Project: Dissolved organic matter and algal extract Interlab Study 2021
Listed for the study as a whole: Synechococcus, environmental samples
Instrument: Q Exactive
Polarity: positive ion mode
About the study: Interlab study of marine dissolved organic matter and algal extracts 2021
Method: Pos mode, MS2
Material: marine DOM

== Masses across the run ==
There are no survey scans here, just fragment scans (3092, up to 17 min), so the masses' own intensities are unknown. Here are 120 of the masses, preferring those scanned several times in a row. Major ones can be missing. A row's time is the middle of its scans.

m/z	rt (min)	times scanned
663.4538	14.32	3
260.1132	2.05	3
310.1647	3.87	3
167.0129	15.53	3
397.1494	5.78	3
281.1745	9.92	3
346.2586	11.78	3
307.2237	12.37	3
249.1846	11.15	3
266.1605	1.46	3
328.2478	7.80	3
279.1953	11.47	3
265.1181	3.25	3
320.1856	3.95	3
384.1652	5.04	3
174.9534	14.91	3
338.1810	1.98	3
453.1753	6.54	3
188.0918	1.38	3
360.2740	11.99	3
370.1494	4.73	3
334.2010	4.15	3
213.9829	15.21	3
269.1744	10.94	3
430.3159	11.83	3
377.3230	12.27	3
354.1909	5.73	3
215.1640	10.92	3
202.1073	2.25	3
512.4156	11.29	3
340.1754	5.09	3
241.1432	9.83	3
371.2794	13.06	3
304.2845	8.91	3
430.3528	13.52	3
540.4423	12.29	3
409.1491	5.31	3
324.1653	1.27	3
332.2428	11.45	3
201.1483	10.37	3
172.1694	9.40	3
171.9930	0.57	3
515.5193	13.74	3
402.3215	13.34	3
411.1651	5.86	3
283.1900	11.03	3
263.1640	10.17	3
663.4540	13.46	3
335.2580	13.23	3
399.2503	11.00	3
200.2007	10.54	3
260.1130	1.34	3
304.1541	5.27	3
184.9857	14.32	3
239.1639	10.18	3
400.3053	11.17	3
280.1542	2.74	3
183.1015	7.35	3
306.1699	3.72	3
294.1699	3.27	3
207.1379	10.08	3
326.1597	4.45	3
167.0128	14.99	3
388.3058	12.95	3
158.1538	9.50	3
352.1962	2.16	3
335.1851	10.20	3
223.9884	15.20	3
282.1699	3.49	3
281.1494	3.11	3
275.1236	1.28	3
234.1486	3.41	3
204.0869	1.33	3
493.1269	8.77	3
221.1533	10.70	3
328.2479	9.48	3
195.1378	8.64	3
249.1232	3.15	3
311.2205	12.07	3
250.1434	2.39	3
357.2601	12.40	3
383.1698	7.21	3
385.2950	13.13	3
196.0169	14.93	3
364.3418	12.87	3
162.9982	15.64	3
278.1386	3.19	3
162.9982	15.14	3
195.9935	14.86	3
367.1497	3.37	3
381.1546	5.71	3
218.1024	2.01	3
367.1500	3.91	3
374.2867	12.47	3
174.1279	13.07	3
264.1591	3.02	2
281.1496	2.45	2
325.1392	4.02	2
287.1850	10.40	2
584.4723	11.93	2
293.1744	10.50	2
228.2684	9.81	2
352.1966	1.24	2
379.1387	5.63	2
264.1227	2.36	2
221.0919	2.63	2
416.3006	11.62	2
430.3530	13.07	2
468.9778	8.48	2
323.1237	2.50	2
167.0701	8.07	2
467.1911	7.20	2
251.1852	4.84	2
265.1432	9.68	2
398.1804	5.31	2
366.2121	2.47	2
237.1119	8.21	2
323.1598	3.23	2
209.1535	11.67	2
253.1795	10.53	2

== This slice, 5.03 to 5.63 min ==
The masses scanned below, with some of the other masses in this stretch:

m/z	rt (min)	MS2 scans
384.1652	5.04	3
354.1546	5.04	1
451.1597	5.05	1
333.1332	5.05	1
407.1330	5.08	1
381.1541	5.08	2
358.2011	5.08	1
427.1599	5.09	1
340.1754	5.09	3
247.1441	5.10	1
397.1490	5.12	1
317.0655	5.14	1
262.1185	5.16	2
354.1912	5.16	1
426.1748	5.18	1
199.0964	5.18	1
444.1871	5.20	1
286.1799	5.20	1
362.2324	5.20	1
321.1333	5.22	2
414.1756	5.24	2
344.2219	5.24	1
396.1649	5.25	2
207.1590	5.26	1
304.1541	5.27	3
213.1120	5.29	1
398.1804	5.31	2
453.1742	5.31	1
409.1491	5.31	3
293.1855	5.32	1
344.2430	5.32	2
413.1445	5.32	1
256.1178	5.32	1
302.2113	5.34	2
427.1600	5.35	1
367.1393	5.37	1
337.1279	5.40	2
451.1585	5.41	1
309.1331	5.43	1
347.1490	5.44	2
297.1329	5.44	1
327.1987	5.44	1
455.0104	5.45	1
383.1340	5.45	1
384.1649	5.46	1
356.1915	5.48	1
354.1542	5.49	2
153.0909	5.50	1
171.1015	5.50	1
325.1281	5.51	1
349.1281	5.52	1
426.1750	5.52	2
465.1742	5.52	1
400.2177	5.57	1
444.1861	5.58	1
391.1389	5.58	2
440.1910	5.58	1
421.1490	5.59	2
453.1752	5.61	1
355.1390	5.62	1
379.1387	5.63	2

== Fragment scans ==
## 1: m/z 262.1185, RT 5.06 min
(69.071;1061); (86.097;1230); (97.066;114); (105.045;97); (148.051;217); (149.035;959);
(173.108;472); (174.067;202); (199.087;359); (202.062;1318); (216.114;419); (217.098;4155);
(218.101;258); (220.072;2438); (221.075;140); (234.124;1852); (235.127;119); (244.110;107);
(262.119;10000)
C13H15N3O3, seen as [M+H]+. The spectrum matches Imazapyr, CC(C)C1(C)N=C(c2ncccc2C(=O)O)NC1=O (MSI level 2).
Peak formulas, by exact mass: 69.071 C5H9+; 86.097 C5H12N+; 97.066 C6H9O+; 105.045 C6H5N2+; 148.051 C7H6N3O+; 149.035 C7H5N2O2+; 173.108 C11H13N2+; 174.067 C9H8N3O+; 199.087 C12H11N2O+; 202.062 C10H8N3O2+; 216.114 C12H14N3O+; 217.098 C12H13N2O2+; 220.072 C10H10N3O3+; 234.124 C12H16N3O2+; 244.110 C13H14N3O2+; 262.119 precursor

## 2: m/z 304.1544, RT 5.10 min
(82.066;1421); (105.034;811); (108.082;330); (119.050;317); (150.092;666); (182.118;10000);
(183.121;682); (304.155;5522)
Level 2: Cocaine | C17H21NO4 | [M+H]+ | COC(=O)C1C(OC(=O)c2ccccc2)CC2CCC1N2C No standard was run, so an isomer is possible.
Peak formulas, by exact mass: 82.066 C5H8N+; 105.034 C7H5O+ benzoyl; 108.082 C7H10N+; 119.050 C8H7O+; 150.092 C9H12NO+; 182.118 C10H16NO2+; 304.155 precursor

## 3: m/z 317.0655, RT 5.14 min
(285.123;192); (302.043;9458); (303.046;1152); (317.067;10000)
Composition C16H13O7+; not identified further.
Peak formulas, by exact mass: 302.043 C15H10O7+•; 317.067 precursor

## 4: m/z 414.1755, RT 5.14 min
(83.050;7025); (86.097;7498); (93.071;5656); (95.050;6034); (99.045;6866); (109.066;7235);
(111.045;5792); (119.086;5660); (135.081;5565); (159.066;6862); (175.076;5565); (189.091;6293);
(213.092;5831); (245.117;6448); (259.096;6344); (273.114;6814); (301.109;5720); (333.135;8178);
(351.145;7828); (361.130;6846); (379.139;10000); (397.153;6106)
Composition C19H28NO9+; not identified further.
Peak formulas, by exact mass: 83.050 C5H7O+; 93.071 C7H9+; 95.050 C6H7O+; 99.045 C5H7O2+; 109.066 C7H9O+; 111.045 C6H7O2+; 119.086 C9H11+; 159.066 C7H11O4+; 175.076 C11H11O2+; 189.091 C12H13O2+; 213.092 C14H13O2+; 245.117 C15H17O3+; 273.114 C16H17O4+; 301.109 C17H17O5+; 333.135 C18H21O6+; 351.145 C18H23O7+; 361.130 C19H21O7+; 379.139 C19H23O8+; 397.153 C19H25O9+

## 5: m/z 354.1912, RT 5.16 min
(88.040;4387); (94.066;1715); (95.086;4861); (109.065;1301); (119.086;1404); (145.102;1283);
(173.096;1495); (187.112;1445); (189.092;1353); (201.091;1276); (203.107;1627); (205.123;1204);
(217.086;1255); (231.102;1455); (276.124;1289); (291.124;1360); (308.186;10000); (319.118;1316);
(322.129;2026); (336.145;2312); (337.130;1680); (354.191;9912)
Composition C18H28NO6+; not identified further.
Peak formulas, by exact mass: 88.040 C3H6NO2+; 94.066 C6H8N+; 95.086 C7H11+; 109.065 C7H9O+; 119.086 C9H11+; 173.096 C12H13O+; 187.112 C13H15O+; 189.092 C12H13O2+; 203.107 C13H15O2+; 205.123 C13H17O2+; 276.124 C15H18NO4+; 291.124 C16H19O5+; 308.186 C17H26NO4+; 354.191 precursor

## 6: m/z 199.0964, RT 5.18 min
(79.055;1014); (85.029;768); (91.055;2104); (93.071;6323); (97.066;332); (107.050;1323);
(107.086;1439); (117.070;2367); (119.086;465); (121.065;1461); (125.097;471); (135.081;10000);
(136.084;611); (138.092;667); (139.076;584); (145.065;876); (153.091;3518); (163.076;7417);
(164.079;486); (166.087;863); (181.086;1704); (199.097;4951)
Likely formula C10H14O4 ([M+H]+, ion C10H15O4+).
Peak formulas, by exact mass: 79.055 C6H7+; 85.029 C4H5O2+; 91.055 C7H7+; 93.071 C7H9+; 107.050 C7H7O+; 107.086 C8H11+; 117.070 C9H9+; 119.086 C9H11+; 121.065 C8H9O+; 125.097 C8H13O+; 139.076 C8H11O2+; 145.065 C10H9O+; 153.091 C9H13O2+; 163.076 C10H11O2+; 181.086 C10H13O3+; 199.097 precursor

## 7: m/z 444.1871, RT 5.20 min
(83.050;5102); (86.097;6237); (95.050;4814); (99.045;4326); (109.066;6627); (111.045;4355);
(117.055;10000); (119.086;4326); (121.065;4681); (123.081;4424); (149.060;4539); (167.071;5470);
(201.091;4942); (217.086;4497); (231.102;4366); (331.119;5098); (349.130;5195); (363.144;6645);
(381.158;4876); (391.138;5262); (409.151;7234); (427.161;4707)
Ion formula probably C20H30NO10+. Another ion of the same compound would help confirm this.
Peak formulas, by exact mass: 83.050 C5H7O+; 86.097 C5H12N+; 95.050 C6H7O+; 99.045 C5H7O2+; 109.066 C7H9O+; 111.045 C6H7O2+; 117.055 C5H9O3+; 119.086 C9H11+; 121.065 C8H9O+; 149.060 C9H9O2+; 167.071 C9H11O3+; 201.091 C13H13O2+; 331.119 C18H19O6+; 349.130 C18H21O7+; 363.144 C19H23O7+; 409.151 C20H25O9+; 427.161 C20H27O10+

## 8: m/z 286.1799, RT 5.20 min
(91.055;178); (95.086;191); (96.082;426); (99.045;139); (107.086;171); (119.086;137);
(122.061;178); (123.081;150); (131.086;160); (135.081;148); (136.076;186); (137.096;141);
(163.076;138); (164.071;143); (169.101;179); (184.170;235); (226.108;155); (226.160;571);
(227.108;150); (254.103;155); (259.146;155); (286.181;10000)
Composition C18H24NO2+; not identified further.
Peak formulas, by exact mass: 91.055 C7H7+; 95.086 C7H11+; 96.082 C6H10N+; 99.045 C5H7O2+; 107.086 C8H11+; 119.086 C9H11+; 122.061 C7H8NO+; 131.086 C10H11+; 136.076 C8H10NO+; 137.096 C9H13O+; 163.076 C10H11O2+; 164.071 C9H10NO2+; 169.101 C13H13+; 226.160 C16H20N+; 227.108 C15H15O2+; 286.181 precursor

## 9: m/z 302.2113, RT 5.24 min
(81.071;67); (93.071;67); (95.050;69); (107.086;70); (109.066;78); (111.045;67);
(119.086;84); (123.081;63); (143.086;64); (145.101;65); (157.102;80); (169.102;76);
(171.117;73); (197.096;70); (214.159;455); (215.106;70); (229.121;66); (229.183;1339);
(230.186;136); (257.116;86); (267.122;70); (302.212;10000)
Composition C19H28NO2+; not identified further.
Peak formulas, by exact mass: 81.071 C6H9+; 93.071 C7H9+; 95.050 C6H7O+; 107.086 C8H11+; 109.066 C7H9O+; 111.045 C6H7O2+; 119.086 C9H11+; 143.086 C11H11+; 157.102 C12H13+; 169.102 C13H13+; 171.117 C13H15+; 214.159 C15H20N+; 229.183 C16H23N+•; 302.212 precursor

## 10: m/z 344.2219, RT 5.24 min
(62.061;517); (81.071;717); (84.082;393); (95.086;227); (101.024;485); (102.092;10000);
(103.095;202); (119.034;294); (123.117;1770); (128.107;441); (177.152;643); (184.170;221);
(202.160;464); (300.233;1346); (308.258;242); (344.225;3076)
Composition C21H30NO3+; not identified further.
Peak formulas, by exact mass: 62.061 C2H8NO+; 81.071 C6H9+; 101.024 C4H5O3+; 102.092 C5H12NO+; 123.117 C9H15+; 128.107 C7H14NO+; 202.160 C14H20N+; 300.233 C20H30NO+; 344.225 precursor

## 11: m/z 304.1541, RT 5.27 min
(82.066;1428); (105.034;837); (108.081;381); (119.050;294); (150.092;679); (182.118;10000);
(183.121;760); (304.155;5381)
Level 2: Cocaine | C17H21NO4 | [M+H]+ | COC(=O)C1C(OC(=O)c2ccccc2)CC2CCC1N2C.
Peak formulas, by exact mass: 82.066 C5H8N+; 105.034 C7H5O+ benzoyl; 108.081 C7H10N+; 119.050 C8H7O+; 150.092 C9H12NO+; 182.118 C10H16NO2+; 304.155 precursor

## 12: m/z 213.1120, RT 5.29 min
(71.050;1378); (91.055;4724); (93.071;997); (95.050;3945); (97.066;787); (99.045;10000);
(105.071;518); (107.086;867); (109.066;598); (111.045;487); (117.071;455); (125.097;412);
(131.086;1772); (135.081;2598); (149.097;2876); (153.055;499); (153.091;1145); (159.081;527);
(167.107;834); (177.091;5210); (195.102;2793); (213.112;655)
Composition C11H17O4+; not identified further.
Peak formulas, by exact mass: 71.050 C4H7O+; 91.055 C7H7+; 93.071 C7H9+; 95.050 C6H7O+; 97.066 C6H9O+; 99.045 C5H7O2+; 105.071 C8H9+; 107.086 C8H11+; 109.066 C7H9O+; 111.045 C6H7O2+; 117.071 C9H9+; 125.097 C8H13O+; 131.086 C10H11+; 149.097 C10H13O+; 153.055 C8H9O3+; 153.091 C9H13O2+; 159.081 C11H11O+; 167.107 C10H15O2+; 177.091 C11H13O2+; 195.102 C11H15O3+; 213.112 precursor

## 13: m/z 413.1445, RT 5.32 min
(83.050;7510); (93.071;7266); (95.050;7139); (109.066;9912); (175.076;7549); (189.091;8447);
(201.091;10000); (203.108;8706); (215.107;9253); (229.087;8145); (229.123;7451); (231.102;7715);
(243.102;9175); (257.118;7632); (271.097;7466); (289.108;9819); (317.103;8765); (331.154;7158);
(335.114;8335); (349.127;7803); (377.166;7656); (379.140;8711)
Likely formula C19H24O10 ([M+H]+, ion C19H25O10+).
Peak formulas, by exact mass: 83.050 C5H7O+; 93.071 C7H9+; 95.050 C6H7O+; 109.066 C7H9O+; 175.076 C11H11O2+; 189.091 C12H13O2+; 201.091 C13H13O2+; 203.108 C13H15O2+; 215.107 C14H15O2+; 229.087 C14H13O3+; 229.123 C15H17O2+; 243.102 C15H15O3+; 257.118 C16H17O3+; 271.097 C16H15O4+; 289.108 C16H17O5+; 317.103 C17H17O6+; 335.114 C17H19O7+

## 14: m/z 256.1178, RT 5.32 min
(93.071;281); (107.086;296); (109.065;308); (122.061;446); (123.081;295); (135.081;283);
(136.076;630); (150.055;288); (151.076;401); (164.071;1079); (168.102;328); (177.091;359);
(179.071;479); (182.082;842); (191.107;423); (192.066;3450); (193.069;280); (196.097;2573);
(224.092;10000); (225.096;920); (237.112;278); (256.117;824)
Likely formula C12H17NO5 ([M+H]+, ion C12H18NO5+).
Peak formulas, by exact mass: 122.061 C7H8NO+; 136.076 C8H10NO+; 151.076 C9H11O2+; 164.071 C9H10NO2+; 179.071 C10H11O3+; 182.082 C9H12NO3+; 192.066 C10H10NO3+; 196.097 C10H14NO3+; 224.092 C11H14NO4+; 256.117 precursor

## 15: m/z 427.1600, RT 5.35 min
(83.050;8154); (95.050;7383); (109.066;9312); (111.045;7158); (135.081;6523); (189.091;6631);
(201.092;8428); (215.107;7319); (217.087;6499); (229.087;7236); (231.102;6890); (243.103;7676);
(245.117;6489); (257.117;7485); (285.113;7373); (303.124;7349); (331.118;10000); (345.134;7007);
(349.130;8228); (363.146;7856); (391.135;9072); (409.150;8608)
Likely formula C20H26O10 ([M+H]+, ion C20H27O10+).
Peak formulas, by exact mass: 83.050 C5H7O+; 95.050 C6H7O+; 109.066 C7H9O+; 111.045 C6H7O2+; 189.091 C12H13O2+; 201.092 C13H13O2+; 215.107 C14H15O2+; 217.087 C13H13O3+; 229.087 C14H13O3+; 243.103 C15H15O3+; 245.117 C15H17O3+; 285.113 C17H17O4+; 303.124 C17H19O5+; 331.118 C18H19O6+; 345.134 C19H21O6+; 349.130 C18H21O7+; 363.146 C19H23O7+; 409.150 C20H25O9+

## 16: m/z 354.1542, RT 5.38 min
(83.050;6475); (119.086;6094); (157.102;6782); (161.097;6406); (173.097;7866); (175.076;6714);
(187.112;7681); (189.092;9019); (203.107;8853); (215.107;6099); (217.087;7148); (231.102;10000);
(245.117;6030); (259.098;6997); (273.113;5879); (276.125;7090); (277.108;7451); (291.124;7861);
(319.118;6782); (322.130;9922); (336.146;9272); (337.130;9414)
Composition C17H24NO7+; not identified further.
Peak formulas, by exact mass: 83.050 C5H7O+; 119.086 C9H11+; 157.102 C12H13+; 161.097 C11H13O+; 173.097 C12H13O+; 175.076 C11H11O2+; 187.112 C13H15O+; 189.092 C12H13O2+; 203.107 C13H15O2+; 215.107 C14H15O2+; 217.087 C13H13O3+; 231.102 C14H15O3+; 259.098 C15H15O4+; 273.113 C16H17O4+; 276.125 C15H18NO4+; 277.108 C15H17O5+; 291.124 C16H19O5+; 319.118 C17H19O6+; 322.130 C16H20NO6+; 336.146 C17H22NO6+; 337.130 C17H21O7+

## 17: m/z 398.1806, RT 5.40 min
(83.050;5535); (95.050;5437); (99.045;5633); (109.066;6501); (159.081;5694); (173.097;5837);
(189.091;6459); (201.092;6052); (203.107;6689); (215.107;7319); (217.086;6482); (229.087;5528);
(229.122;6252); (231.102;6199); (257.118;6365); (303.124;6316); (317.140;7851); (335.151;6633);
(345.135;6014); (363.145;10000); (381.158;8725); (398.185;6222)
Ion formula probably C19H28NO8+.
Peak formulas, by exact mass: 83.050 C5H7O+; 95.050 C6H7O+; 99.045 C5H7O2+; 109.066 C7H9O+; 159.081 C11H11O+; 173.097 C12H13O+; 189.091 C12H13O2+; 201.092 C13H13O2+; 203.107 C13H15O2+; 215.107 C14H15O2+; 217.086 C13H13O3+; 229.122 C15H17O2+; 257.118 C16H17O3+; 303.124 C17H19O5+; 317.140 C18H21O5+; 335.151 C18H23O6+; 345.135 C19H21O6+; 363.145 C19H23O7+; 381.158 C19H25O8+; 398.185 precursor

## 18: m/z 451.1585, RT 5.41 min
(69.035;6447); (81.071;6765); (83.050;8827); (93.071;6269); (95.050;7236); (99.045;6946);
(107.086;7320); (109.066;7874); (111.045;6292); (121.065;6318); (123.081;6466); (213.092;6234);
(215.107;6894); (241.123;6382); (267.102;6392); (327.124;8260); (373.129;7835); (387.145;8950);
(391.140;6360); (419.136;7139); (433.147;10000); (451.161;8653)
Likely formula C22H26O10 ([M+H]+, ion C22H27O10+). A better scan would help confirm this.
Peak formulas, by exact mass: 69.035 C4H5O+; 81.071 C6H9+; 83.050 C5H7O+; 93.071 C7H9+; 95.050 C6H7O+; 99.045 C5H7O2+; 107.086 C8H11+; 109.066 C7H9O+; 111.045 C6H7O2+; 121.065 C8H9O+; 213.092 C14H13O2+; 215.107 C14H15O2+; 241.123 C16H17O2+; 267.102 C17H15O3+; 327.124 C19H19O5+; 373.129 C20H21O7+; 387.145 C21H23O7+; 391.140 C20H23O8+; 419.136 C21H23O9+; 451.161 precursor

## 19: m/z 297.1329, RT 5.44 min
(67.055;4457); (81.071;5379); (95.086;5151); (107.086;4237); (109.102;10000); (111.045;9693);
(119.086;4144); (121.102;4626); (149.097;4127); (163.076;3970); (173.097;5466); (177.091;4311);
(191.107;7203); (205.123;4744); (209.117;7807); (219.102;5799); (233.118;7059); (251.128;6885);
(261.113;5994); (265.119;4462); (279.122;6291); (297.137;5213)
Likely formula C15H20O6 ([M+H]+, ion C15H21O6+).
Structure candidates for C15H20O6 [M+H]+, most likely first: 11% Cyclocalopin A, CC1=CCC2(C(O)C1=O)C1C(C)COC(=O)C1OC2(C)O; 89% something else
Peak formulas, by exact mass: 67.055 C5H7+; 81.071 C6H9+; 95.086 C7H11+; 107.086 C8H11+; 109.102 C8H13+; 111.045 C6H7O2+; 119.086 C9H11+; 149.097 C10H13O+; 163.076 C10H11O2+; 173.097 C12H13O+; 177.091 C11H13O2+; 191.107 C12H15O2+; 205.123 C13H17O2+; 209.117 C12H17O3+; 219.102 C13H15O3+; 233.118 C14H17O3+; 261.113 C15H17O4+; 297.137 precursor

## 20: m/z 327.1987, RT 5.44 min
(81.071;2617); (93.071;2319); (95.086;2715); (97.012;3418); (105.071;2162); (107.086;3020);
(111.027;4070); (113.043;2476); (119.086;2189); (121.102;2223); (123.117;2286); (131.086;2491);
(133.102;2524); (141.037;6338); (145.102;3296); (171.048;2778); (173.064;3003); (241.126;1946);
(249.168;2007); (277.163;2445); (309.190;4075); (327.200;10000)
Composition C18H31O3S+; not identified further.
Peak formulas, by exact mass: 81.071 C6H9+; 93.071 C7H9+; 95.086 C7H11+; 97.012 C5H5S+; 105.071 C8H9+; 107.086 C8H11+; 111.027 C6H7S+; 113.043 C6H9S+; 119.086 C9H11+; 123.117 C9H15+; 131.086 C10H11+; 141.037 C7H9OS+; 171.048 C8H11O2S+; 173.064 C8H13O2S+; 241.126 C13H21O2S+; 249.168 C16H25S+; 277.163 C17H25OS+; 309.190 C18H29O2S+; 327.200 precursor

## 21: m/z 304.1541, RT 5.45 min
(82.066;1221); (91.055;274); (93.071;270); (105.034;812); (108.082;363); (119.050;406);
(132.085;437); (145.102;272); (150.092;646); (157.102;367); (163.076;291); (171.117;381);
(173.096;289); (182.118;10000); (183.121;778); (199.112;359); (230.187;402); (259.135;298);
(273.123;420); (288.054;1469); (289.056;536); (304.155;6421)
Likely formula C17H21NO4 ([M+H]+, ion C17H22NO4+).
Peak formulas, by exact mass: 82.066 C5H8N+; 105.034 C7H5O+; 119.050 C8H7O+; 150.092 C9H12NO+; 182.118 C10H16NO2+; 304.155 precursor

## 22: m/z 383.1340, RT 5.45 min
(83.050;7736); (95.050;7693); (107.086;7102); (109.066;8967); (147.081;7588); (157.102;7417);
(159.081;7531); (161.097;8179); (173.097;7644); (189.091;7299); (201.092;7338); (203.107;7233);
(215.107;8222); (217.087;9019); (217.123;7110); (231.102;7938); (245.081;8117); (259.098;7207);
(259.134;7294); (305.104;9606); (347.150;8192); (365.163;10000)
Ion formula probably C18H23O9+.
Peak formulas, by exact mass: 83.050 C5H7O+; 95.050 C6H7O+; 107.086 C8H11+; 109.066 C7H9O+; 147.081 C10H11O+; 157.102 C12H13+; 159.081 C11H11O+; 161.097 C11H13O+; 173.097 C12H13O+; 189.091 C12H13O2+; 201.092 C13H13O2+; 203.107 C13H15O2+; 215.107 C14H15O2+; 217.087 C13H13O3+; 217.123 C14H17O2+; 231.102 C14H15O3+; 245.081 C14H13O4+; 259.098 C15H15O4+; 259.134 C16H19O3+; 305.104 C16H17O6+

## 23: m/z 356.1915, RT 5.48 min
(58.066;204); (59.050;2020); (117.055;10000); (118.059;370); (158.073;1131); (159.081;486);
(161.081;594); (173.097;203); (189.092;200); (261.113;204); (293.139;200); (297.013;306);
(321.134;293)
Likely formula C14H26O9 ([M+NH4]+, ion C14H30NO9+).
Structure candidates for C14H26O9 [M+NH4]+, most likely first: 10% COC(=O)COCCOCCOCCOCCOCC(=O)OC; 90% something else
Peak formulas, by exact mass: 59.050 C3H7O+; 117.055 C5H9O3+; 158.073 C11H10O+•; 159.081 C11H11O+; 161.081 C7H13O4+

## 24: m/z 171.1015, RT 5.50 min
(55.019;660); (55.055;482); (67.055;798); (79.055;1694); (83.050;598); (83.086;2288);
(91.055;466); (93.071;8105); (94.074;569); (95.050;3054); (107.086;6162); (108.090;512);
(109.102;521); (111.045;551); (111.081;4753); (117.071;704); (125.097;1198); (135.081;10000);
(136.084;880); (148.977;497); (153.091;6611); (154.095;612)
Likely formula C9H14O3 ([M+H]+, ion C9H15O3+).
Structure candidates for C9H14O3 [M+H]+, most likely first: 29% 5-(4-oxopentyl)oxolan-2-one, CC(=O)CCCC1CCC(=O)O1; 8% 6-(3-oxobutyl)oxan-2-one, CC(=O)CCC1CCCC(=O)O1; 63% something else
Peak formulas, by exact mass: 55.019 C3H3O+; 55.055 C4H7+; 67.055 C5H7+; 79.055 C6H7+; 83.050 C5H7O+; 83.086 C6H11+; 91.055 C7H7+; 93.071 C7H9+; 95.050 C6H7O+; 107.086 C8H11+; 109.102 C8H13+; 111.045 C6H7O2+; 111.081 C7H11O+; 117.071 C9H9+; 125.097 C8H13O+; 153.091 C9H13O2+

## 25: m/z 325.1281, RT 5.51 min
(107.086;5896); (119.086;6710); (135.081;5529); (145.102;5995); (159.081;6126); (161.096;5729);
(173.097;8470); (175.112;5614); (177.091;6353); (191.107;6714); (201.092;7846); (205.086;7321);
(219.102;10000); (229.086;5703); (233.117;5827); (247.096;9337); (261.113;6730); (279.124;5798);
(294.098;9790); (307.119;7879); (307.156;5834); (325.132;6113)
Likely formula C16H20O7 ([M+H]+, ion C16H21O7+).
Peak formulas, by exact mass: 107.086 C8H11+; 119.086 C9H11+; 159.081 C11H11O+; 161.096 C11H13O+; 173.097 C12H13O+; 175.112 C12H15O+; 177.091 C11H13O2+; 191.107 C12H15O2+; 201.092 C13H13O2+; 229.086 C14H13O3+; 261.113 C15H17O4+; 279.124 C15H19O5+; 307.119 C16H19O6+; 325.132 precursor

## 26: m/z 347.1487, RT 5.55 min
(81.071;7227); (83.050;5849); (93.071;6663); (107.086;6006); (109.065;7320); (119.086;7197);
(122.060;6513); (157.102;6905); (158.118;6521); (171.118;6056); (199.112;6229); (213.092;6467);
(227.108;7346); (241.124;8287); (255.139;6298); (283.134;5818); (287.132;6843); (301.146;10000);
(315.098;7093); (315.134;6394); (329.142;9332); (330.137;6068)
Likely formula C19H22O6 ([M+H]+, ion C19H23O6+).
Peak formulas, by exact mass: 81.071 C6H9+; 83.050 C5H7O+; 93.071 C7H9+; 107.086 C8H11+; 109.065 C7H9O+; 119.086 C9H11+; 157.102 C12H13+; 171.118 C13H15+; 199.112 C14H15O+; 213.092 C14H13O2+; 227.108 C15H15O2+; 241.124 C16H17O2+; 255.139 C17H19O2+; 283.134 C18H19O3+; 301.146 C18H21O4+

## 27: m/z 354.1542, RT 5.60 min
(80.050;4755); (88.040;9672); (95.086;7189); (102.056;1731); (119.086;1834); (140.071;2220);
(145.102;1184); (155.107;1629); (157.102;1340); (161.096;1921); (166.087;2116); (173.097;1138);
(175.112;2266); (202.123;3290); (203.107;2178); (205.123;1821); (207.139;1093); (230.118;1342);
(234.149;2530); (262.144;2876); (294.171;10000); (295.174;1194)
Composition C17H24NO7+; not identified further.
Peak formulas, by exact mass: 80.050 C5H6N+; 88.040 C3H6NO2+; 95.086 C7H11+; 102.056 C4H8NO2+; 119.086 C9H11+; 140.071 C7H10NO2+; 155.107 C9H15O2+; 157.102 C12H13+; 161.096 C11H13O+; 166.087 C9H12NO2+; 173.097 C12H13O+; 175.112 C12H15O+; 202.123 C13H16NO+; 203.107 C13H15O2+; 205.123 C13H17O2+; 207.139 C13H19O2+; 230.118 C14H16NO2+; 234.149 C14H20NO2+; 262.144 C15H20NO3+

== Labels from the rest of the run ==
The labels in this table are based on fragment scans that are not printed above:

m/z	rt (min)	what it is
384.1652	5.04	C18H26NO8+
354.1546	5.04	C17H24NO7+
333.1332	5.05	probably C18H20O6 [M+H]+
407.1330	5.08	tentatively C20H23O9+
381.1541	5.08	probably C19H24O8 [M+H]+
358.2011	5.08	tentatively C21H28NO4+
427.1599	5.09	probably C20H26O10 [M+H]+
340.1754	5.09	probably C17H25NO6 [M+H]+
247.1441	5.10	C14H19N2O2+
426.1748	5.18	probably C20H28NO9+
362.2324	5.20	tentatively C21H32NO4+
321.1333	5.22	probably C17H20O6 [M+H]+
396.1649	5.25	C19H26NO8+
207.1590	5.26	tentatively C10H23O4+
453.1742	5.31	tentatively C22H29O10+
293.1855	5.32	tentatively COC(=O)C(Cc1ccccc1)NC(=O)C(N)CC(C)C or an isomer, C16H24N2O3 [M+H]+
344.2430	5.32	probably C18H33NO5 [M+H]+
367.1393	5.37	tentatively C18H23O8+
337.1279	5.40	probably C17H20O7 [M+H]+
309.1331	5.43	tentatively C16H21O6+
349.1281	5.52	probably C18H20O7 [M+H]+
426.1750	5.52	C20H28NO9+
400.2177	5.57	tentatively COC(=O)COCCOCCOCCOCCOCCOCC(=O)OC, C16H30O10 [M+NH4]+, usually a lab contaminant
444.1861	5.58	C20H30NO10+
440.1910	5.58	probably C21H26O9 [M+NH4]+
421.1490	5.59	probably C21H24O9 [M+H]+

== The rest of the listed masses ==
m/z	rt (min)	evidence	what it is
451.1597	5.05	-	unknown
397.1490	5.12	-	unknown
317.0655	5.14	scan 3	C16H13O7+
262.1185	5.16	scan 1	putatively Imazapyr, C13H15N3O3 [M+H]+
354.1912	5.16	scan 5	C18H28NO6+
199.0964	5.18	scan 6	probably C10H14O4 [M+H]+
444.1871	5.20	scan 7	tentatively C20H30NO10+
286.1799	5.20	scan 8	C18H24NO2+
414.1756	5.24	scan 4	C19H28NO9+
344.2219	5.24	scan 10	C21H30NO3+
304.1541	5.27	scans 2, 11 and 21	putatively Cocaine, C17H21NO4 [M+H]+
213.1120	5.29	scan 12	C11H17O4+
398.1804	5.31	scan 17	tentatively C19H28NO8+
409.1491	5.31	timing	probably [M+H-H2O]+ of the molecule that gives 427.1600 (C20H26O10)
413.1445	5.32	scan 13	probably C19H24O10 [M+H]+
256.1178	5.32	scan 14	probably C12H17NO5 [M+H]+
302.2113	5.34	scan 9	C19H28NO2+
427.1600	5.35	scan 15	probably C20H26O10 [M+H]+
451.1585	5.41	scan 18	probably C22H26O10 [M+H]+
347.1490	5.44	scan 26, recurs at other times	probably C19H22O6 [M+H]+ (perhaps background, or a peak's tail)
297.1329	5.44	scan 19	probably C15H20O6 [M+H]+
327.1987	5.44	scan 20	C18H31O3S+
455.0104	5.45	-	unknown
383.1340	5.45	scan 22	tentatively C18H23O9+
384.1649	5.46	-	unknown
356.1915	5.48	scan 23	probably C14H26O9 [M+NH4]+
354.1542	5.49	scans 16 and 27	C17H24NO7+
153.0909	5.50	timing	probably [M+H-H2O]+ of the molecule that gives 171.1015 (C9H14O3)
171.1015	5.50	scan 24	probably C9H14O3 [M+H]+
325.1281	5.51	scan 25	probably C16H20O7 [M+H]+
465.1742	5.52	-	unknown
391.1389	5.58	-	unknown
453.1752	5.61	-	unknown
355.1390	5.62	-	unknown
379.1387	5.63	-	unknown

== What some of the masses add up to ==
- At 5.35 min, 2 masses probably come from one molecule, C20H26O10: 427.1600 [M+H]+ and 409.1491 [M+H-H2O]+.
- At 5.50 min, 2 masses probably come from one molecule, C9H14O3: 171.1015 [M+H]+ and 153.0909 [M+H-H2O]+.